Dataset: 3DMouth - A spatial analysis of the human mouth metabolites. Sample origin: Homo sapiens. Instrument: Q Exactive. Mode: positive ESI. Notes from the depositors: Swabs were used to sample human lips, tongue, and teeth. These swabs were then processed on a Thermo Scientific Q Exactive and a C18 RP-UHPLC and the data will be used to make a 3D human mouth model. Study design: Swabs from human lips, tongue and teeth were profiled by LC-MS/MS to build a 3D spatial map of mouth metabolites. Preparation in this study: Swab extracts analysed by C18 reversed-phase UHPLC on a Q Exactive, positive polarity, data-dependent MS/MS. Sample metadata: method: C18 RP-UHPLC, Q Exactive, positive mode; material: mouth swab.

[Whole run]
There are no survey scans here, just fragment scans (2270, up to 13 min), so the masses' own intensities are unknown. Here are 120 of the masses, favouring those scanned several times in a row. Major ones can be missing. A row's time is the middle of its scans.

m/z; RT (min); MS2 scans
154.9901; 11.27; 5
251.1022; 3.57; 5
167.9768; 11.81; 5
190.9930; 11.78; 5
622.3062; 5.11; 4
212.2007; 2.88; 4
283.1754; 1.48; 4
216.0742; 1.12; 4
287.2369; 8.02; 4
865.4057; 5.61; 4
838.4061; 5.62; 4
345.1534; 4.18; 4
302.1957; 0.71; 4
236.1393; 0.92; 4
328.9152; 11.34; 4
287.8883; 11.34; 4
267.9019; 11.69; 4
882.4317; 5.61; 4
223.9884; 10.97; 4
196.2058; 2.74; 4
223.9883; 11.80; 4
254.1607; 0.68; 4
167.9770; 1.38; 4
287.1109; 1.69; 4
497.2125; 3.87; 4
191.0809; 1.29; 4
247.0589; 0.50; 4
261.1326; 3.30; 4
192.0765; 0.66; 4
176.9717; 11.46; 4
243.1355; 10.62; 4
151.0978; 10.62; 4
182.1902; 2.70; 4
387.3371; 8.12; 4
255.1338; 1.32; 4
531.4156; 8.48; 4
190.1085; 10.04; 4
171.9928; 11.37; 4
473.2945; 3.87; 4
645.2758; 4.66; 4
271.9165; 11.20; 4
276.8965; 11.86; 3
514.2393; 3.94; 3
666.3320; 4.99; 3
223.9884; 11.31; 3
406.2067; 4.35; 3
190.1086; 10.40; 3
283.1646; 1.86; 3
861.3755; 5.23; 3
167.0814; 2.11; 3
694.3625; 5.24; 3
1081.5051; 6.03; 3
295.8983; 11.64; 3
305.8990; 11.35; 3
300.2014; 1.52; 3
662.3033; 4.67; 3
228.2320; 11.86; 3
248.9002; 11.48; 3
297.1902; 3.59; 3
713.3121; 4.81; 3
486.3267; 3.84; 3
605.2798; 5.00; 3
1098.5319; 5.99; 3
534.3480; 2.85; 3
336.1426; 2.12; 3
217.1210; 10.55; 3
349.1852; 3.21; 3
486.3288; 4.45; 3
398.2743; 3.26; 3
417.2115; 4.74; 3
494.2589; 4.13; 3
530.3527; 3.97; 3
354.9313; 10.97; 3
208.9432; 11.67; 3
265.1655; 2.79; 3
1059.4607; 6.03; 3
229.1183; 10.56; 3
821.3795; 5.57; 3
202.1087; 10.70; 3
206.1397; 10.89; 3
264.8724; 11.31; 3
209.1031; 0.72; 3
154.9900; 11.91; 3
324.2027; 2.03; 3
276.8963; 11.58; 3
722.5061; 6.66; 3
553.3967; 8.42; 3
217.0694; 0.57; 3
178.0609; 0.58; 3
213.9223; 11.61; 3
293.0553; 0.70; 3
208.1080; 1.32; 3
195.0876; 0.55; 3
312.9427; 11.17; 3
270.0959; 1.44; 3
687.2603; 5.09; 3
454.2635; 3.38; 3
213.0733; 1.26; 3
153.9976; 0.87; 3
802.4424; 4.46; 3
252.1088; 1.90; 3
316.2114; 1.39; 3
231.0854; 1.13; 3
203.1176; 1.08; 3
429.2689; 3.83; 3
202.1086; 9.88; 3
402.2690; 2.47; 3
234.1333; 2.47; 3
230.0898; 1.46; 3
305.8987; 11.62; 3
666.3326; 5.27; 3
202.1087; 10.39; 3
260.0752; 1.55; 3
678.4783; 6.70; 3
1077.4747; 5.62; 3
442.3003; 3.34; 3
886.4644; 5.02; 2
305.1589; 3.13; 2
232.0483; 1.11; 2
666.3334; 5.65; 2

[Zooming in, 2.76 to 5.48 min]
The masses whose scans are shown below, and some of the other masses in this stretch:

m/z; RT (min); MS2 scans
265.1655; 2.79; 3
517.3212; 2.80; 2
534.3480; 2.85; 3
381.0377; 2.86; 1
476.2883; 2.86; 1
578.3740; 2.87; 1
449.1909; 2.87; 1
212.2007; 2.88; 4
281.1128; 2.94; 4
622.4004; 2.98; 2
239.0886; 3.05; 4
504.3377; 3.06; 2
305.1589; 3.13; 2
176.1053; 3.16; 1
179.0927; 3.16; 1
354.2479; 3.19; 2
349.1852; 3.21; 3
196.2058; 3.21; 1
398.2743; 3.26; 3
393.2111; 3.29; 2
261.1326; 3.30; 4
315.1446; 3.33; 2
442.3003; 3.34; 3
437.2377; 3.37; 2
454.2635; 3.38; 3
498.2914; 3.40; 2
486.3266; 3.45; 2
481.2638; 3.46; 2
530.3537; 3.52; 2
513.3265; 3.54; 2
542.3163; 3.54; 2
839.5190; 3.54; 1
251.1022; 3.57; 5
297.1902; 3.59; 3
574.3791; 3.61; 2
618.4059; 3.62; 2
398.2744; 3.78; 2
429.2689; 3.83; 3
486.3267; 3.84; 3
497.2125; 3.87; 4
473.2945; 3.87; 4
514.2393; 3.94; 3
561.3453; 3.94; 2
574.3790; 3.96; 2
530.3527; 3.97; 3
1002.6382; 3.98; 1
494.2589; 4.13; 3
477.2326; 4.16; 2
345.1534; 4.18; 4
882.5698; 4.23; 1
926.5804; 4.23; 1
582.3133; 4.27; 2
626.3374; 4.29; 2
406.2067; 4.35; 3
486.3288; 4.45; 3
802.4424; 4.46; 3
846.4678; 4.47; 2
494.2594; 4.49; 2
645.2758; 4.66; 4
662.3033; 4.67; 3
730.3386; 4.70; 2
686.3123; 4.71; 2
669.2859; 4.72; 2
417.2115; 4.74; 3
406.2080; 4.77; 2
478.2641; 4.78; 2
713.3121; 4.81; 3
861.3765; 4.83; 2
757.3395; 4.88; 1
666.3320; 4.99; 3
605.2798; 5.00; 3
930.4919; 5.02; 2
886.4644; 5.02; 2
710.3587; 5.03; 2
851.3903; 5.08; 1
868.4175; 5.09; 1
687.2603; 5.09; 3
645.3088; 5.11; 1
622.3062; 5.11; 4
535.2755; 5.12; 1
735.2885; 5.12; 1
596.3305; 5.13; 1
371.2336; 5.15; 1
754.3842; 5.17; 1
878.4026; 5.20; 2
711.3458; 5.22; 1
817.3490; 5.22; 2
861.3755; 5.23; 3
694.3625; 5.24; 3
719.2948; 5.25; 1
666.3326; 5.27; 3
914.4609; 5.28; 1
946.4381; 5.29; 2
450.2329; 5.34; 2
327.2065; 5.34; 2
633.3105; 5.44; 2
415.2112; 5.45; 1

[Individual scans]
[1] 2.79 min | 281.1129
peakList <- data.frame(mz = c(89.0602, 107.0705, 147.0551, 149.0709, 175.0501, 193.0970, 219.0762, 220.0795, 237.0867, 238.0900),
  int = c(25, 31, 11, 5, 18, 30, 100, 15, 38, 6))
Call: Ranked ion formulas (unconfirmed): C13H17N2O5+, score 0.61. If right, neutral C13H16N2O5, [M+H]+. Under C13H17N2O5+: peaks explained: 237.0867 C11H13N2O4+, 219.0762 C11H11N2O3+, 193.0970 C10H13N2O2+, 175.0501 C9H7N2O2+, 149.0709 C8H9N2O+, 147.0551 C8H7N2O+, 107.0705 C4H11O3+, 89.0602 C4H9O2+.

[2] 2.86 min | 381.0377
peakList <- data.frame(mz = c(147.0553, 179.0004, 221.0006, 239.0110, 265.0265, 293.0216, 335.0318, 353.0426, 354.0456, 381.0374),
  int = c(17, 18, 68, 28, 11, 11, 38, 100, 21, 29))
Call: Reads as metal adduct ion. (p = 0.66)

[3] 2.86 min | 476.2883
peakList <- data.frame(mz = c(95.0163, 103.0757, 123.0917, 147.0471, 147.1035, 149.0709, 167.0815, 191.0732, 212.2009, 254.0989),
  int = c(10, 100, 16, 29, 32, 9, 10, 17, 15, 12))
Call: Ion formula probably C20H46NO9S+. (p = 0.69).
Fragment ions:
- m/z 95.0163 C2H7O2S+
- m/z 103.0757 C5H11O2+
- m/z 147.0471 C6H11O2S+
- m/z 147.1035 C7H15O3+
- m/z 191.0732 C8H15O3S+
- m/z 212.2009 C13H26NO+

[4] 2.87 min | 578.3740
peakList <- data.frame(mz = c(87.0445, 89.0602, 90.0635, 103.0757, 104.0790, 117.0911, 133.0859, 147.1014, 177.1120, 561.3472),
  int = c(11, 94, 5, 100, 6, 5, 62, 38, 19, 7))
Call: Likely COCCOCCOCCOCCOCCOCCOCCOCCOCCOCCOCCOCCO (C25H52O13, [M+NH4]+). (p = 0.70). Class: Organooxygen compounds.
Fragment ions:
- m/z 87.0445 C4H7O2+
- m/z 89.0602 C4H9O2+
- m/z 103.0757 C5H11O2+
- m/z 117.0911 C6H13O2+
- m/z 147.1014 C7H15O3+
- m/z 177.1120 C8H17O4+
- m/z 561.3472 C25H53O13+
Ranked candidates for C25H52O13 [M+NH4]+:
- COCCOCCOCCOCCOCCOCCOCCOCCOCCOCCOCCOCCO, p=0.70
- other, p=0.30

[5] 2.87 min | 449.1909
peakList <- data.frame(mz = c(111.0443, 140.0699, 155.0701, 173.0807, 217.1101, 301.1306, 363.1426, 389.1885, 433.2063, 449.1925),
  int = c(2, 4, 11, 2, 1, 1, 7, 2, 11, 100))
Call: Ion C20H30N2NaO8+, likely [M+Na]+ of C20H30N2O8; structure open. This ion alone may not settle the call. (p = 0.79).
Fragment ions:
- m/z 111.0443 C6H7O2+
- m/z 173.0807 C8H13O4+
- m/z 449.1925 C20H30N2NaO8+ (precursor)

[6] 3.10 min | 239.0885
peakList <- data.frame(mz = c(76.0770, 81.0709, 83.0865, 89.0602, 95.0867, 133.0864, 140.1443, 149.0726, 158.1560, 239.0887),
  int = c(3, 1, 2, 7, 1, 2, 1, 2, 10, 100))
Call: Composition C10H16NaO5+; not identified further. This ion alone may not settle the call.

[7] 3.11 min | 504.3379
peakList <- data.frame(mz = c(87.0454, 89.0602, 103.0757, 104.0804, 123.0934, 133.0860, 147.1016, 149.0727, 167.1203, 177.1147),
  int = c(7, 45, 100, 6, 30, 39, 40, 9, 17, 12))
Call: Ion C22H50NO11+, likely [M+NH4]+ of C22H46O11; structure open. (p = 0.97). Class: Organooxygen compounds.
Fragment ions:
- m/z 87.0454 C4H7O2+
- m/z 89.0602 C4H9O2+
- m/z 103.0757 C5H11O2+
- m/z 147.1016 C7H15O3+
Ranked candidates for C22H46O11 [M+NH4]+:
- COCCOCCOCCOCCOCCOCCOCCOCCOCCOCCOC, p=0.27
- other, p=0.73

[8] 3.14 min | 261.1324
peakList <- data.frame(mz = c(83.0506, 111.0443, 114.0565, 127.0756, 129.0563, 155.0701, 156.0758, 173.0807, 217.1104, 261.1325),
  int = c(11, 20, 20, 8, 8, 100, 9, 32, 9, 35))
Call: [M+H]+ of C12H20O6; best candidate, uncertain: 1,4,7,10-tetraoxacyclohexadecane-11,16-dione, O=C1CCCCC(=O)OCCOCCOCCO1. (p = 0.54).
Fragment ions:
- m/z 83.0506 C5H7O+
- m/z 111.0443 C6H7O2+
- m/z 127.0756 C7H11O2+
- m/z 129.0563 C6H9O3+
- m/z 173.0807 C8H13O4+
- m/z 261.1325 C12H21O6+ (precursor)
Ranked candidates for C12H20O6 [M+H]+:
- 1,4,7,10-tetraoxacyclohexadecane-11,16-dione, O=C1CCCCC(=O)OCCOCCOCCO1, p=0.54
- other, p=0.46

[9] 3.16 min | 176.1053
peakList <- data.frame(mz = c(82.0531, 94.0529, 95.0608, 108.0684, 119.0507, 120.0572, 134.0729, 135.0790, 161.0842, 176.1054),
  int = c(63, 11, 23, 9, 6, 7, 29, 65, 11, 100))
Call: Unassigned.

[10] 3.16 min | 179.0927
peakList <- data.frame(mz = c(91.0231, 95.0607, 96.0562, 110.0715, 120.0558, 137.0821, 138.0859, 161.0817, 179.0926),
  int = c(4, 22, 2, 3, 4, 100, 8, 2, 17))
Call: Ion C8H11N4O+, likely [M+H]+ of C8H10N4O; structure open. (p = 0.90).
Fragment ions:
- m/z 95.0607 C5H7N2+
- m/z 120.0558 C6H6N3+
- m/z 137.0821 C6H9N4+
- m/z 179.0926 C8H11N4O+ (precursor)

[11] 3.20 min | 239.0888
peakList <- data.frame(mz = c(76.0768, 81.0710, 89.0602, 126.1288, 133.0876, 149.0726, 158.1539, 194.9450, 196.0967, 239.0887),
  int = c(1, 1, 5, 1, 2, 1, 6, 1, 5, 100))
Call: Composition C10H16NaO5+; not identified further. This ion alone may not settle the call.

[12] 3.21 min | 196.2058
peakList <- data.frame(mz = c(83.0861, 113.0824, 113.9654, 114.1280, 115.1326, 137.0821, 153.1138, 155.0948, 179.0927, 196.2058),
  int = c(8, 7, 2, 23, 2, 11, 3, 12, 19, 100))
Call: [M+H]+ of C13H25N; best candidate, uncertain: N,N-Dicyclohexylmethylamine, CN(C1CCCCC1)C1CCCCC1.

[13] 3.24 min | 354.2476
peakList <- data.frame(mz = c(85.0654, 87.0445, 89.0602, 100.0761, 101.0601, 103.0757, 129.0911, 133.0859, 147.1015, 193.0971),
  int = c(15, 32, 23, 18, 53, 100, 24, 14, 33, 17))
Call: Ion C16H36NO7+, likely [M+NH4]+ of C16H32O7; structure open. (p = 0.81). Class: Organooxygen compounds. This scan alone may not settle the call.
Fragment ions:
- m/z 85.0654 C5H9O+
- m/z 87.0445 C4H7O2+
- m/z 89.0602 C4H9O2+
- m/z 101.0601 C5H9O2+
- m/z 103.0757 C5H11O2+
- m/z 129.0911 C7H13O2+
- m/z 147.1015 C7H15O3+

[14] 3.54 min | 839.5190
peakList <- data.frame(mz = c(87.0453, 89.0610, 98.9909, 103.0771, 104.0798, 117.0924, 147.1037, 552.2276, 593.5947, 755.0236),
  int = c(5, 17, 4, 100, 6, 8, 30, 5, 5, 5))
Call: Ion formula probably C38H79O19+. This ion alone may not settle the call. (p = 0.78).
Fragment ions:
- m/z 87.0453 C4H7O2+
- m/z 89.0610 C4H9O2+
- m/z 103.0771 C5H11O2+
- m/z 117.0924 C6H13O2+

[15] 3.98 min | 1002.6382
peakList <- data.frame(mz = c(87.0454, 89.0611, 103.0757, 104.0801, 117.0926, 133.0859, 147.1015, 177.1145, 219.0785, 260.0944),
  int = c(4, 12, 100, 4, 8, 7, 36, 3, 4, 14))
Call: Low-mass fragments fit 117.0926 C6H13O2+, 89.0611 C4H9O2+.

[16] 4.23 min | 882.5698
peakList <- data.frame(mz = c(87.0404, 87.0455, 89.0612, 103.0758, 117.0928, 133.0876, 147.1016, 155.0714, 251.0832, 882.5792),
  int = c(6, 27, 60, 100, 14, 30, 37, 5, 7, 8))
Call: Low-mass fragments fit 117.0928 C6H13O2+, 89.0612 C4H9O2+, 87.0455 C4H7O2+. Often a marker: 89.0612 (polyethylene glycol unit); isomers are possible.

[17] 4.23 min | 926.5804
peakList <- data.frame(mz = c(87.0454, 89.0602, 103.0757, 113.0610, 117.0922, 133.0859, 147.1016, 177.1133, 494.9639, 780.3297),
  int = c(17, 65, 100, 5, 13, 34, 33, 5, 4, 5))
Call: Ion C42H88NO20+, likely [2M+NH4]+ of C21H42O10; structure open. This ion alone may not settle the call. (p = 0.81).
Fragment ions:
- m/z 87.0454 C4H7O2+
- m/z 89.0602 C4H9O2+
- m/z 103.0757 C5H11O2+
- m/z 113.0610 C6H9O2+
- m/z 117.0922 C6H13O2+
- m/z 147.1016 C7H15O3+
- m/z 177.1133 C8H17O4+

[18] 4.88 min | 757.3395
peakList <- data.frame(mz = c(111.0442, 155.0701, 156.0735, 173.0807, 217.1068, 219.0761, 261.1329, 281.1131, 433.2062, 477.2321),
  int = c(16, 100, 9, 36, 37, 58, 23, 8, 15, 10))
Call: Unassigned.

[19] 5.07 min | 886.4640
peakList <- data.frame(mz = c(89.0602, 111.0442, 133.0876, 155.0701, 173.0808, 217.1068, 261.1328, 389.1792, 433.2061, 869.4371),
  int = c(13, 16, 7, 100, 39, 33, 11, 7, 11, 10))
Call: Ion formula probably C40H72NO20+. (p = 0.84).
Fragment ions:
- m/z 89.0602 C4H9O2+
- m/z 111.0442 C6H7O2+
- m/z 173.0808 C8H13O4+
- m/z 217.1068 C10H17O5+
- m/z 261.1328 C12H21O6+
- m/z 869.4371 C40H69O20+

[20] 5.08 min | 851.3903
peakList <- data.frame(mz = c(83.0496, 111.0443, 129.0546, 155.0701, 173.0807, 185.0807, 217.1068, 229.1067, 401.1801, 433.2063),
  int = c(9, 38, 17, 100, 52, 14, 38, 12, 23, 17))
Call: Ion formula probably C39H63O20+. (p = 0.69).
Fragment ions:
- m/z 83.0496 C5H7O+
- m/z 111.0443 C6H7O2+
- m/z 129.0546 C6H9O3+
- m/z 173.0807 C8H13O4+
- m/z 185.0807 C9H13O4+
- m/z 217.1068 C10H17O5+
- m/z 229.1067 C11H17O5+
- m/z 401.1801 C19H29O9+

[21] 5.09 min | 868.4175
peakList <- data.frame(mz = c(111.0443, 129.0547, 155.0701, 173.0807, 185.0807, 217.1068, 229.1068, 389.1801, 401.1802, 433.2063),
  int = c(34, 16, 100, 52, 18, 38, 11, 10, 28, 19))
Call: Ion formula probably C39H66NO20+. (p = 0.85).
Fragment ions:
- m/z 111.0443 C6H7O2+
- m/z 129.0547 C6H9O3+
- m/z 173.0807 C8H13O4+
- m/z 185.0807 C9H13O4+
- m/z 217.1068 C10H17O5+
- m/z 229.1068 C11H17O5+
- m/z 389.1801 C18H29O9+
- m/z 401.1802 C19H29O9+

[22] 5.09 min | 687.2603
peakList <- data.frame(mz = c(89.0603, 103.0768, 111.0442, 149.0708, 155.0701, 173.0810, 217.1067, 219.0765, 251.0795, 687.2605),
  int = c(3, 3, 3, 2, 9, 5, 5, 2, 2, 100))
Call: Ion C30H48KO15+, likely [M+K]+ of C30H48O15; structure open. (p = 0.87). Class: Carboxylic acids and derivatives. This ion alone may not settle the call.
Fragment ions:
- m/z 89.0603 C4H9O2+
- m/z 103.0768 C5H11O2+
- m/z 111.0442 C6H7O2+
- m/z 173.0810 C8H13O4+
- m/z 217.1067 C10H17O5+
- m/z 219.0765 C11H16KO2+
- m/z 687.2605 C30H48KO15+ (precursor)

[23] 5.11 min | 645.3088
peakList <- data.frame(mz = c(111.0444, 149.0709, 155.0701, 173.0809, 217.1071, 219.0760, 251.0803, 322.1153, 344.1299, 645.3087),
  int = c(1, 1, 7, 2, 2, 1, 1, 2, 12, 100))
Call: Ion C29H50NaO14+, likely [M+Na]+ of C29H50O14; structure open. This ion alone may not settle the call. (p = 0.84).
Fragment ions:
- m/z 111.0444 C6H7O2+
- m/z 173.0809 C8H13O4+
- m/z 645.3087 C29H50NaO14+ (precursor)

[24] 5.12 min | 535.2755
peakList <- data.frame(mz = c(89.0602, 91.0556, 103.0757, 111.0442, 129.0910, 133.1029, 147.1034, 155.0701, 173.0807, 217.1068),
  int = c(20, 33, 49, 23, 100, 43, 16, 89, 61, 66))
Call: Low-mass fragments fit 89.0602 C4H9O2+. Often a marker: 89.0602 (polyethylene glycol unit); isomers are possible.

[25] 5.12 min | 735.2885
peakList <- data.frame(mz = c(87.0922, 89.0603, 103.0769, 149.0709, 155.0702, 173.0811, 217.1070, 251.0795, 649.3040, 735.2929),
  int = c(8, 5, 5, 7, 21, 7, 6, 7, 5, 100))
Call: Low-mass fragments fit 103.0769 C5H11O2+, 89.0603 C4H9O2+, 87.0922 C4H11N2+. Often a marker: 89.0603 (polyethylene glycol unit); isomers are possible.

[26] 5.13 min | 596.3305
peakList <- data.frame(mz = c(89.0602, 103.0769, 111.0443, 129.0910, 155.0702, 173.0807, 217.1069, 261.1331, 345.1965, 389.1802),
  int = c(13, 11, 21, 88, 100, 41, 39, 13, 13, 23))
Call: Low-mass fragments fit 103.0769 C5H11O2+, 89.0602 C4H9O2+.

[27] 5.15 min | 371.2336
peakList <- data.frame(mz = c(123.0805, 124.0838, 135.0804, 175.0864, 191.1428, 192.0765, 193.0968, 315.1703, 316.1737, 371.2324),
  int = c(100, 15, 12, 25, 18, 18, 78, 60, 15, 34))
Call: Ion C22H31N2O3+, likely [M+H]+ of C22H30N2O3; structure open. (p = 0.89).
Fragment ions:
- m/z 123.0805 C8H11O+
- m/z 135.0804 C9H11O+
- m/z 175.0864 C10H11N2O+
- m/z 191.1428 C13H19O+
- m/z 193.0968 C10H13N2O2+
- m/z 315.1703 C18H23N2O3+
- m/z 371.2324 C22H31N2O3+ (precursor)

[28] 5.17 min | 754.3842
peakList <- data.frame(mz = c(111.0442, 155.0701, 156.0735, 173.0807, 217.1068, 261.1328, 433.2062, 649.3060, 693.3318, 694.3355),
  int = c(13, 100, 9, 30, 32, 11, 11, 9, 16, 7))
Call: Ion C34H60NO17+, likely [M+NH4]+ of C34H56O17; structure open. (p = 0.84).
Fragment ions:
- m/z 111.0442 C6H7O2+
- m/z 173.0807 C8H13O4+
- m/z 217.1068 C10H17O5+
- m/z 261.1328 C12H21O6+
- m/z 433.2062 C20H33O10+
- m/z 649.3060 C30H49O15+
- m/z 693.3318 C32H53O16+

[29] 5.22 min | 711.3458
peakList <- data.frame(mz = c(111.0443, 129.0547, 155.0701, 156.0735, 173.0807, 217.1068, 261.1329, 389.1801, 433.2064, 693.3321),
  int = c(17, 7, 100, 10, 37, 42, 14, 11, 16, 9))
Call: Ion formula probably C32H55O17+. (p = 0.55).
Fragment ions:
- m/z 111.0443 C6H7O2+
- m/z 129.0547 C6H9O3+
- m/z 173.0807 C8H13O4+
- m/z 217.1068 C10H17O5+
- m/z 261.1329 C12H21O6+
- m/z 389.1801 C18H29O9+
- m/z 433.2064 C20H33O10+
- m/z 693.3321 C32H53O16+

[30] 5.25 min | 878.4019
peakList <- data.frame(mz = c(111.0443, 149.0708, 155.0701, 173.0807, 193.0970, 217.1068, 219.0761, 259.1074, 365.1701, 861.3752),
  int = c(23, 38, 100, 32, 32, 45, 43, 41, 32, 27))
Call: Ion formula probably C41H60N5O16+. (p = 0.58).
Fragment ions:
- m/z 111.0443 C6H7O2+
- m/z 149.0708 C8H9N2O+
- m/z 173.0807 C8H13O4+
- m/z 193.0970 C10H13N2O2+
- m/z 219.0761 C11H11N2O3+
- m/z 259.1074 C14H15N2O3+
- m/z 861.3752 C41H57N4O16+

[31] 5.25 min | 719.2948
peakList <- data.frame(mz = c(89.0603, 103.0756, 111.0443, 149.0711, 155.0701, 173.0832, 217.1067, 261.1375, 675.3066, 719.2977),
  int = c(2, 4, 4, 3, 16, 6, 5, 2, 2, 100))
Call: Precursor loses CO2 to 675.3066. Low-mass fragments fit 89.0603 C4H9O2+.

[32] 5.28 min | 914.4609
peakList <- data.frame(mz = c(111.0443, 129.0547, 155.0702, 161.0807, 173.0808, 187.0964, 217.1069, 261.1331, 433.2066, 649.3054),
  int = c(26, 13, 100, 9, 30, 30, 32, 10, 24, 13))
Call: Ion C41H72NO21+, likely [M+NH4]+ of C41H68O21; structure open. (p = 0.90).
Fragment ions:
- m/z 111.0443 C6H7O2+
- m/z 129.0547 C6H9O3+
- m/z 161.0807 C7H13O4+
- m/z 173.0808 C8H13O4+
- m/z 187.0964 C9H15O4+
- m/z 217.1069 C10H17O5+
- m/z 261.1331 C12H21O6+
- m/z 433.2066 C20H33O10+
- m/z 649.3054 C30H49O15+

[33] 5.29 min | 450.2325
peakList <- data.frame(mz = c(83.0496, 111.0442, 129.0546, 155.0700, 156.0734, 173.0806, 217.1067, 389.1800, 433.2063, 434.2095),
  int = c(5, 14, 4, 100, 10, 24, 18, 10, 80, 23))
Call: Likely 1,4,7,14,17,20-hexaoxacyclohexacosane-8,13,21,26-tetrone, O=C1CCCCC(=O)OCCOCCOC(=O)CCCCC(=O)OCCOCCO1 (C20H32O10, [M+NH4]+). (p = 0.74). Class: Carboxylic acids and derivatives.
Fragment ions:
- m/z 83.0496 C5H7O+
- m/z 111.0442 C6H7O2+
- m/z 129.0546 C6H9O3+
- m/z 173.0806 C8H13O4+
- m/z 217.1067 C10H17O5+
- m/z 389.1800 C18H29O9+
- m/z 433.2063 C20H33O10+
Ranked candidates for C20H32O10 [M+NH4]+:
- 1,4,7,14,17,20-hexaoxacyclohexacosane-8,13,21,26-tetrone, O=C1CCCCC(=O)OCCOCCOC(=O)CCCCC(=O)OCCOCCO1, p=0.74
- other, p=0.26

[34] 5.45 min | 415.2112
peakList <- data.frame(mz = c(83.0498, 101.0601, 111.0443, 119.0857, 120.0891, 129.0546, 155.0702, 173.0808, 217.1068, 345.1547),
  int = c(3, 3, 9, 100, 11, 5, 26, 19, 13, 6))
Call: Ion formula probably C24H31O6+. (p = 0.68).
Fragment ions:
- m/z 111.0443 C6H7O2+
- m/z 119.0857 C9H11+
- m/z 129.0546 C6H9O3+
- m/z 173.0808 C8H13O4+
- m/z 217.1068 C10H17O5+
Ranked candidates for C24H30O6 [M+H]+:
- Austinoneol, C=C1C2(C)CC3=C(C)C4(C=CC(=O)OC4(C)C)CCC3(C)C1(C(=O)OC)C(=O)C2O, p=0.17
- other, p=0.83

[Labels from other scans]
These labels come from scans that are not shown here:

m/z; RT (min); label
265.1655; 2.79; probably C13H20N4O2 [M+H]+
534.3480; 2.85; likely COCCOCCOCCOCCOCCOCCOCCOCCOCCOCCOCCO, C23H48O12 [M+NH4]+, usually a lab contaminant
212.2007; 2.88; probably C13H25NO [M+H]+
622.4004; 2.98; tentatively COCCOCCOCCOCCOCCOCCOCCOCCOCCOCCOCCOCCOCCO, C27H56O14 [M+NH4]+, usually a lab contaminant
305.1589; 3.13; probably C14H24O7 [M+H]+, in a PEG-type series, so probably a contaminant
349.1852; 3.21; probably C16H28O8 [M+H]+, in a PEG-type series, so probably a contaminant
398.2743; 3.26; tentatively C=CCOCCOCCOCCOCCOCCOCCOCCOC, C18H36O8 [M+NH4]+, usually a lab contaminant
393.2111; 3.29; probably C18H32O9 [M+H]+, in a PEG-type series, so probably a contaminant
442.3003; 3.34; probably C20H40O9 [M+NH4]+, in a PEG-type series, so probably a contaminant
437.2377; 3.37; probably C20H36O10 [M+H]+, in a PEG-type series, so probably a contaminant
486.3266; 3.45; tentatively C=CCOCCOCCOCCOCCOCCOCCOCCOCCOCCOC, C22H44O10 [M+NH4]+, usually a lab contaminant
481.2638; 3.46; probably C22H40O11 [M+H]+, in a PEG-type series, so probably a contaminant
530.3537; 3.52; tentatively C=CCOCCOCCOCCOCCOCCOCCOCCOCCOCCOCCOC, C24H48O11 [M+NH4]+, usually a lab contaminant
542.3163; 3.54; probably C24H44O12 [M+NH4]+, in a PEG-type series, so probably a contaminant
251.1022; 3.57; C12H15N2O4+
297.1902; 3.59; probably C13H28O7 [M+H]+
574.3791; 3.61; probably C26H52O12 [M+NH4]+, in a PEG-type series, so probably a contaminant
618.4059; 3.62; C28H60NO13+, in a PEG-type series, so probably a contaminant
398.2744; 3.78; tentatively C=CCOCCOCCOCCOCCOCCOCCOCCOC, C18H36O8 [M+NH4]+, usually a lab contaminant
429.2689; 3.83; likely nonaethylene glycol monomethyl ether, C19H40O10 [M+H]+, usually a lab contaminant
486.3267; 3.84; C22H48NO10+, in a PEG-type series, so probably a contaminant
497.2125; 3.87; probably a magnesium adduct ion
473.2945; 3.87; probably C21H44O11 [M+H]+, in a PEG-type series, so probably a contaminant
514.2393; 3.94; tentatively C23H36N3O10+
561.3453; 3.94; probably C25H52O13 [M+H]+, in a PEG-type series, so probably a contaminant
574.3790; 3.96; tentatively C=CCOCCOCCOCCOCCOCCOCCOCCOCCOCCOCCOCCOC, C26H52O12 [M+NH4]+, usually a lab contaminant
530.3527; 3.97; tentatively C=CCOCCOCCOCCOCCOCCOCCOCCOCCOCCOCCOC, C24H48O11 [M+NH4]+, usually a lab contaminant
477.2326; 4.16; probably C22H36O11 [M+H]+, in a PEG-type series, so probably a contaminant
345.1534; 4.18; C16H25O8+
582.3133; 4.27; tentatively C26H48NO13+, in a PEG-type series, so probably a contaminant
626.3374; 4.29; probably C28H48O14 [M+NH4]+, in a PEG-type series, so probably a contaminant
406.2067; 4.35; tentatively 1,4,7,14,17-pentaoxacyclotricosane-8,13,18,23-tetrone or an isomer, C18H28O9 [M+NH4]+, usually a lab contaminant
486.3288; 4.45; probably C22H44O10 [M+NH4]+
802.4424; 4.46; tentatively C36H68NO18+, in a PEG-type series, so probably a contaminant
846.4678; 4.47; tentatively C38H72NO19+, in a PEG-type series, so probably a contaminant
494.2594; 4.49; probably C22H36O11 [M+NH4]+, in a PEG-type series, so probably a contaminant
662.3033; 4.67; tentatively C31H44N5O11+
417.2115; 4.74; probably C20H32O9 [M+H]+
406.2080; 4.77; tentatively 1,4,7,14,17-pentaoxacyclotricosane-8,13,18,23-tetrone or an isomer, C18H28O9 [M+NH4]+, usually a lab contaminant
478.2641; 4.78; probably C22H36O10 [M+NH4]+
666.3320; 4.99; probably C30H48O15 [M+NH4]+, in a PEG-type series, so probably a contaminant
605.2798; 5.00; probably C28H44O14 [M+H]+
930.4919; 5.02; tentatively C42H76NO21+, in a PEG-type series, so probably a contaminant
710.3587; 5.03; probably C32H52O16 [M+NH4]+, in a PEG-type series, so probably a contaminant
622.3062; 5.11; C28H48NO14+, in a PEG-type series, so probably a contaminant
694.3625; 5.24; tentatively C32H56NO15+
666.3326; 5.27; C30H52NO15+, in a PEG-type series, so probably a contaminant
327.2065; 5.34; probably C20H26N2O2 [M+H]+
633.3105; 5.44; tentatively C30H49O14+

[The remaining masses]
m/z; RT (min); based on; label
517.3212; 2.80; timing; probably [M+H]+ of the molecule that gives 534.3480 (likely COCCOCCOCCOCCOCCOCCOCCOCCOCCOCCOCCO), usually a lab contaminant
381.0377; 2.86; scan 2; probably a metal adduct ion
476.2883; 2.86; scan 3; tentatively C20H46NO9S+
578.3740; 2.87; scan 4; likely COCCOCCOCCOCCOCCOCCOCCOCCOCCOCCOCCOCCO, C25H52O13 [M+NH4]+, usually a lab contaminant
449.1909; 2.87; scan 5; probably C20H30N2O8 [M+Na]+
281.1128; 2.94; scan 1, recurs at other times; unlabelled (perhaps background, or a peak's tail)
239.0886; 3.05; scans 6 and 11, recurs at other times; probably C10H16NaO5+ (perhaps background, or a peak's tail)
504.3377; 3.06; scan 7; probably C22H46O11 [M+NH4]+, in a PEG-type series, so probably a contaminant
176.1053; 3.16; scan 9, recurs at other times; unlabelled (perhaps background, or a peak's tail)
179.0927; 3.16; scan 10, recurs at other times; probably C8H10N4O [M+H]+ (perhaps background, or a peak's tail)
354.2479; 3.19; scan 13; probably C16H32O7 [M+NH4]+, in a PEG-type series, so probably a contaminant
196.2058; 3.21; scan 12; tentatively N,N-Dicyclohexylmethylamine, C13H25N [M+H]+, usually a lab contaminant
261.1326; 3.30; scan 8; tentatively 1,4,7,10-tetraoxacyclohexadecane-11,16-dione, C12H20O6 [M+H]+, usually a lab contaminant
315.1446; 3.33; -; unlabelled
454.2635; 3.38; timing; probably [M+NH4]+ of the molecule that gives 437.2377 (C20H36O10), in a PEG-type series, so probably a contaminant
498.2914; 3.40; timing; probably [M+NH4]+ of the molecule that gives 481.2638 (C22H40O11), in a PEG-type series, so probably a contaminant
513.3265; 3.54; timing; probably [M+H]+ of the molecule that gives 530.3537 (tentatively C=CCOCCOCCOCCOCCOCCOCCOCCOCCOCCOCCOC), usually a lab contaminant
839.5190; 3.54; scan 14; tentatively C38H79O19+
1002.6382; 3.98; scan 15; unlabelled
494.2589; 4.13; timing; probably [M+NH4]+ of the molecule that gives 477.2326 (C22H36O11), in a PEG-type series, so probably a contaminant
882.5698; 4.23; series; likely an ethoxylated polymer, one of a series with steps of C2H4O
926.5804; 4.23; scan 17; probably C21H42O10 [2M+NH4]+
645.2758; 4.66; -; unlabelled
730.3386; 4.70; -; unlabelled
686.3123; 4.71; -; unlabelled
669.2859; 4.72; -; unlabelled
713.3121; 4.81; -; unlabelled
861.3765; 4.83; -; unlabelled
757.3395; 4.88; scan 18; unlabelled
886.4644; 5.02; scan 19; tentatively C40H72NO20+, in a PEG-type series, so probably a contaminant
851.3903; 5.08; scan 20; tentatively C39H63O20+
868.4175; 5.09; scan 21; tentatively C39H66NO20+
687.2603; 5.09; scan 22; probably C30H48O15 [M+K]+
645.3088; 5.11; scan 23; probably C29H50O14 [M+Na]+
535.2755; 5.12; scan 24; unlabelled
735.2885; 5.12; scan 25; unlabelled
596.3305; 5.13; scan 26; unlabelled
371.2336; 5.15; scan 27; probably C22H30N2O3 [M+H]+
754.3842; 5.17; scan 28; probably C34H56O17 [M+NH4]+, in a PEG-type series, so probably a contaminant
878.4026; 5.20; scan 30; tentatively C41H60N5O16+
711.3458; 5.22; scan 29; tentatively C32H55O17+
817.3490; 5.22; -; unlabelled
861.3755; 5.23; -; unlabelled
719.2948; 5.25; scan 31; unlabelled
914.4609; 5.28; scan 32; probably C41H68O21 [M+NH4]+
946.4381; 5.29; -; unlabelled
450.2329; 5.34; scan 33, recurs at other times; likely 1,4,7,14,17,20-hexaoxacyclohexacosane-8,13,21,26-tetrone, C20H32O10 [M+NH4]+, usually a lab contaminant (perhaps background, or a peak's tail)
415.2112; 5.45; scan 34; tentatively C24H31O6+

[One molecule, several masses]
- At 2.85 min, 2 masses probably come from one molecule, likely COCCOCCOCCOCCOCCOCCOCCOCCOCCOCCOCCO (C23H48O12), usually a lab contaminant: 534.3480 [M+NH4]+ and 517.3212 [M+H]+.
- At 3.37 min, 2 masses probably come from one molecule, C20H36O10, in a PEG-type series, so probably a contaminant: 437.2377 [M+H]+ and 454.2635 [M+NH4]+.
- At 3.46 min, 2 masses probably come from one molecule, C22H40O11, in a PEG-type series, so probably a contaminant: 481.2638 [M+H]+ and 498.2914 [M+NH4]+.
- At 3.52 min, 2 masses probably come from one molecule, tentatively C=CCOCCOCCOCCOCCOCCOCCOCCOCCOCCOCCOC (C24H48O11), usually a lab contaminant: 530.3537 [M+NH4]+ and 513.3265 [M+H]+.
- At 4.16 min, 2 masses probably come from one molecule, C22H36O11, in a PEG-type series, so probably a contaminant: 477.2326 [M+H]+ and 494.2589 [M+NH4]+.